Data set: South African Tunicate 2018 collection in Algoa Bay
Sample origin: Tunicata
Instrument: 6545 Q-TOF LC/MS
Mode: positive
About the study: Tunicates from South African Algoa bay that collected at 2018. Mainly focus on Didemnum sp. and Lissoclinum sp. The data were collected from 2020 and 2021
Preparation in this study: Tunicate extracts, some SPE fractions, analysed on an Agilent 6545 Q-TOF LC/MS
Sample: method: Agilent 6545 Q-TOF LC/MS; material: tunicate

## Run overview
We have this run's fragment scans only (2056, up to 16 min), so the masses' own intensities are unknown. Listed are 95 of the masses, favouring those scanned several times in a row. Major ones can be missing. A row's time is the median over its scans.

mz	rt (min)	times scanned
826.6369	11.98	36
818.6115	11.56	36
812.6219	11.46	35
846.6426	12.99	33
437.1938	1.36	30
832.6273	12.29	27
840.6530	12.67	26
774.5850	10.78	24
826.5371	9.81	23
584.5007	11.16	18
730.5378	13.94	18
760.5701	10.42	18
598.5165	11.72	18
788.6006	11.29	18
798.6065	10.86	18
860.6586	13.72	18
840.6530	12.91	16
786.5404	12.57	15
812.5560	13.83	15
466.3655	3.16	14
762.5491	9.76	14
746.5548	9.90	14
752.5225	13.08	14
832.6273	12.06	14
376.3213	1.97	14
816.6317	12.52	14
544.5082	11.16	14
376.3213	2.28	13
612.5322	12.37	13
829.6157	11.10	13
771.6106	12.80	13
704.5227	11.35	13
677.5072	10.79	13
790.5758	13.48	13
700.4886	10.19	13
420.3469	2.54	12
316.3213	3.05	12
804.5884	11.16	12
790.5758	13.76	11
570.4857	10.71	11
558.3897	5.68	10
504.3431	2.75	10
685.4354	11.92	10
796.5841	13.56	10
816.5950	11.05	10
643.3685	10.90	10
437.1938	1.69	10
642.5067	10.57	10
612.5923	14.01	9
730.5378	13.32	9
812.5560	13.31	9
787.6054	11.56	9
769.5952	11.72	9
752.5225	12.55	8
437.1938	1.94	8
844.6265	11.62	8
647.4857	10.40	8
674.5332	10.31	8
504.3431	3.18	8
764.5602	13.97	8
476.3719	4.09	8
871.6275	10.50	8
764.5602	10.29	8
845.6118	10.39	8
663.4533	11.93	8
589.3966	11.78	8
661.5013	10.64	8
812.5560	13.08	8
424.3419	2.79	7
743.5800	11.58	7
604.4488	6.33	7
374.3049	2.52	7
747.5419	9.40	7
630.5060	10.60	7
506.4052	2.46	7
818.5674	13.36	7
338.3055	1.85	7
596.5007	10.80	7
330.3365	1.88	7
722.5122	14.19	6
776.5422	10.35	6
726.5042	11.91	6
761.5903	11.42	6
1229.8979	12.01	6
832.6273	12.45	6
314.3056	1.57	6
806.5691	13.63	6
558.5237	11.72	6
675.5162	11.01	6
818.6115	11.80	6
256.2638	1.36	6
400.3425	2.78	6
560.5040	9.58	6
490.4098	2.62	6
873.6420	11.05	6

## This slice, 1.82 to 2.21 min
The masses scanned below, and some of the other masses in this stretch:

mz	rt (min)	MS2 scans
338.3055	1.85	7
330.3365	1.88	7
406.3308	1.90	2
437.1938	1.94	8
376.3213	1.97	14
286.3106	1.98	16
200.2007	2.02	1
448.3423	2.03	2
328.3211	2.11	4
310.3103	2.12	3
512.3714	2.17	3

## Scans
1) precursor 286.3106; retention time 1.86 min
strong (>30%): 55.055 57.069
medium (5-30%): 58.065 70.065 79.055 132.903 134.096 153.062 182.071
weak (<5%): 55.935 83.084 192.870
C18H40NO+; most likely C18H39NO as [M+H]+. No structure assigned.
Peak formulas, by exact mass:
70.065 = C4H8N+
58.065 = C3H8N+
57.069 = C4H9+
55.055 = C4H7+

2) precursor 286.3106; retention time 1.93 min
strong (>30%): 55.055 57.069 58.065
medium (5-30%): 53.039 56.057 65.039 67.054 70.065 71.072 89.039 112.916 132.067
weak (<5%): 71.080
Best ion formula, uncertain: C18H40NO+.
Peak formulas, by exact mass:
70.065 = C4H8N+
67.054 = C5H7+
58.065 = C3H8N+
57.069 = C4H9+
55.055 = C4H7+
53.039 = C4H5+

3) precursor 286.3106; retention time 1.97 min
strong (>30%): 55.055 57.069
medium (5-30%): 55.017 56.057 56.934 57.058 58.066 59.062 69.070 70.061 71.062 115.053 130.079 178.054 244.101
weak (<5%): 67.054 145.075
C18H40NO+; most likely C18H39NO as [M+H]+. No structure assigned.
Peak formulas, by exact mass:
69.070 = C5H9+
58.066 = C3H8N+
57.069 = C4H9+
55.055 = C4H7+

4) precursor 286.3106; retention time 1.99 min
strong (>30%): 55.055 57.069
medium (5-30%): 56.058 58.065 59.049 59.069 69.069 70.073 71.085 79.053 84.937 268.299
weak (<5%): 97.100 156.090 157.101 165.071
C18H40NO+; most likely C18H39NO as [M+H]+. No structure assigned.
Peak formulas, by exact mass:
268.299 = C18H38N+
97.100 = C7H13+
71.085 = C5H11+
69.069 = C5H9+
59.049 = C3H7O+
58.065 = C3H8N+
57.069 = C4H9+
55.055 = C4H7+

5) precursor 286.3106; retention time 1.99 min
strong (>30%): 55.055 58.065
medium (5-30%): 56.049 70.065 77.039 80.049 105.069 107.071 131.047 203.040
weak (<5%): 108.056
Best ion formula, uncertain: C18H40NO+.
Peak formulas, by exact mass:
70.065 = C4H8N+
58.065 = C3H8N+
56.049 = C3H6N+
55.055 = C4H7+

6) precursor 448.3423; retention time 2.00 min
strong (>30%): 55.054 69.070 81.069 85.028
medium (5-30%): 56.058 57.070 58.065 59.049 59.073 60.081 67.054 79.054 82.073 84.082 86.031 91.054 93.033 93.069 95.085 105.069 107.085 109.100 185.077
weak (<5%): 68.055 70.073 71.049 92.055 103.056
C27H45NO4, [M+H]+: CAR 20:4 or an isomer (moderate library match). Compound class: acylcarnitine.
Peak formulas, by exact mass:
109.100 = C8H13+
107.085 = C8H11+
105.069 = C8H9+
95.085 = C7H11+
93.069 = C7H9+
91.054 = C7H7+
85.028 = C4H5O2+
81.069 = C6H9+
79.054 = C6H7+
69.070 = C5H9+
67.054 = C5H7+
60.081 = C3H10N+
57.070 = C4H9+
55.054 = C4H7+

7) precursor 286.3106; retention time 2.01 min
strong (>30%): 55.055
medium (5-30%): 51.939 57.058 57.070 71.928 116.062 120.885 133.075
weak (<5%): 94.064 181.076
Best ion formula, uncertain: C18H40NO+.
Peak formulas, by exact mass:
57.070 = C4H9+
55.055 = C4H7+

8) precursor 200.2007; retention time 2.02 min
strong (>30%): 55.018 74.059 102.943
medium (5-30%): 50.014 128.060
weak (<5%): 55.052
C12H26NO+; most likely C12H25NO as [M+H]+. No structure assigned.
Peak formulas, by exact mass:
74.059 = C3H8NO+
55.018 = C3H3O+
Ranked candidates for C12H25NO [M+H]+:
Dodecanamide, CCCCCCCCCCCC(N)=O: 0.49
something else: 0.51

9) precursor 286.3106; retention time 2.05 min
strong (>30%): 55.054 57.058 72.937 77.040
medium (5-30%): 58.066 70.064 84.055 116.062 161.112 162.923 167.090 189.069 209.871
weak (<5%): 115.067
Best ion formula, uncertain: C18H40NO+.

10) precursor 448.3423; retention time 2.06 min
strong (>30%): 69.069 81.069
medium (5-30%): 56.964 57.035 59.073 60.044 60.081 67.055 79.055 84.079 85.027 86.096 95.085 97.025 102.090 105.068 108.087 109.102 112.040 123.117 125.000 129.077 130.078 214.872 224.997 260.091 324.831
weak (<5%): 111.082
The ion is C27H46NO4+.
Peak formulas, by exact mass:
130.078 = C10H10+•
123.117 = C9H15+
95.085 = C7H11+
86.096 = C5H12N+
81.069 = C6H9+
69.069 = C5H9+
67.055 = C5H7+
60.081 = C3H10N+
60.044 = C2H6NO+

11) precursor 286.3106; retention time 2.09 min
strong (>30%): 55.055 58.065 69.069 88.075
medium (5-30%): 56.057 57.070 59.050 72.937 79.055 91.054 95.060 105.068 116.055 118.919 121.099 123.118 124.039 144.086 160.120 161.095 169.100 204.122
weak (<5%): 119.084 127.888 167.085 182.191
C18H40NO+; most likely C18H39NO as [M+H]+. No structure assigned.
Peak formulas, by exact mass:
88.075 = C4H10NO+
69.069 = C5H9+
59.050 = C3H7O+
58.065 = C3H8N+
57.070 = C4H9+
55.055 = C4H7+

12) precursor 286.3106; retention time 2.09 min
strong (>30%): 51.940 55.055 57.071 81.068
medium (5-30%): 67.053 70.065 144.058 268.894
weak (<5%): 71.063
C18H40NO+; most likely C18H39NO as [M+H]+. No structure assigned.
Peak formulas, by exact mass:
70.065 = C4H8N+
57.071 = C4H9+
55.055 = C4H7+

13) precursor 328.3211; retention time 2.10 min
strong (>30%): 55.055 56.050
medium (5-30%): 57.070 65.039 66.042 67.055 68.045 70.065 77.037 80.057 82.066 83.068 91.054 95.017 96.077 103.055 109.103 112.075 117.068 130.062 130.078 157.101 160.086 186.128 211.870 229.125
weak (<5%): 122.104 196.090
The ion is C20H42NO2+.

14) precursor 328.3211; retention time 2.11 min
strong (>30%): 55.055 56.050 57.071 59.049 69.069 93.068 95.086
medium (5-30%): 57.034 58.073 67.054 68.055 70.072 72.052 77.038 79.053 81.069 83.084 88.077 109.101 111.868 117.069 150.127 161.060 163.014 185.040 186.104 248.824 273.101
The ion is C20H42NO2+.
Peak formulas, by exact mass:
150.127 = C10H16N+
109.101 = C8H13+
95.086 = C7H11+
79.053 = C6H7+
77.038 = C6H5+
69.069 = C5H9+
67.054 = C5H7+
59.049 = C3H7O+
57.034 = C3H5O+
55.055 = C4H7+

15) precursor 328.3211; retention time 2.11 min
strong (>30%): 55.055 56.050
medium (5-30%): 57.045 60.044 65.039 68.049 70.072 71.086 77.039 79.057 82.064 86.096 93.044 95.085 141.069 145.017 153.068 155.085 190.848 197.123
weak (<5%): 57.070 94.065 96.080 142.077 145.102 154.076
The ion is C20H42NO2+.
Peak formulas, by exact mass:
95.085 = C7H11+
86.096 = C5H12N+
82.064 = C5H8N+
77.039 = C6H5+
71.086 = C5H11+
68.049 = C4H6N+
65.039 = C5H5+
60.044 = C2H6NO+
56.050 = C3H6N+
55.055 = C4H7+
Ranked candidates for C20H38O2 [M+NH4]+:
oleyl acetate, CCCCCCCCC=CCCCCCCCCOC(C)=O: 0.09
Vaccenyl acetate, CCCCCCC=CCCCCCCCCCCOC(C)=O: 0.05
cyclobutyl hexadecanoate, CCCCCCCCCCCCCCCC(=O)OC1CCC1: 0.04
something else: 0.82

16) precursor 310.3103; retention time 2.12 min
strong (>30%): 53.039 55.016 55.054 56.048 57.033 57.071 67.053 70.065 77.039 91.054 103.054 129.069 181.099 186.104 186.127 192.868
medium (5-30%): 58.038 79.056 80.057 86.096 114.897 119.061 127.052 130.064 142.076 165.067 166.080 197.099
Best ion formula, uncertain: C20H40NO+.

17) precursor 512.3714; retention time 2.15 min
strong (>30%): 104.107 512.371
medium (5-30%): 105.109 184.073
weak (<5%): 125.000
The ion is C25H55NO7P+. Class: Glycerophospholipids.
Peak formulas, by exact mass:
512.371 = C25H55NO7P+ precursor
104.107 = C5H14NO+

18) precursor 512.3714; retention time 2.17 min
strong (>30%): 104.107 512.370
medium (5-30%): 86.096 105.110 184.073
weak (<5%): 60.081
The ion is C25H55NO7P+. Class: Glycerophospholipids.
Peak formulas, by exact mass:
512.370 = C25H55NO7P+ precursor
104.107 = C5H14NO+
86.096 = C5H12N+
60.081 = C3H10N+

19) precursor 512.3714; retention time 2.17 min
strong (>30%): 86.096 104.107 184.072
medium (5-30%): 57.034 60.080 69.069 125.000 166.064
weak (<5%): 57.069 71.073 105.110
The ion is C25H55NO7P+. Class: Glycerophospholipids.
Peak formulas, by exact mass:
125.000 = C2H6O4P+
104.107 = C5H14NO+
86.096 = C5H12N+
69.069 = C5H9+
60.080 = C3H10N+
57.069 = C4H9+
57.034 = C3H5O+

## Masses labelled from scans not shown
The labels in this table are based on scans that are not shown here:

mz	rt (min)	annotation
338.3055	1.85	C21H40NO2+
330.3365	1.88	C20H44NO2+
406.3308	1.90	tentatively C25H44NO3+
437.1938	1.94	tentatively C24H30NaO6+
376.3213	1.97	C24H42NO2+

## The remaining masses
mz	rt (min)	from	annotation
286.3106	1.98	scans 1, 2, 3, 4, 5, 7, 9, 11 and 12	probably C18H39NO [M+H]+
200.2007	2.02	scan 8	probably C12H25NO [M+H]+
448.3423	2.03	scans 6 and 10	tentatively CAR 20:4 or an isomer, C27H45NO4 [M+H]+
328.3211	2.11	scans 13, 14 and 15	probably C20H42NO2+
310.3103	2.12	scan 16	tentatively C20H40NO+
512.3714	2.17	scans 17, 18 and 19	C25H55NO7P+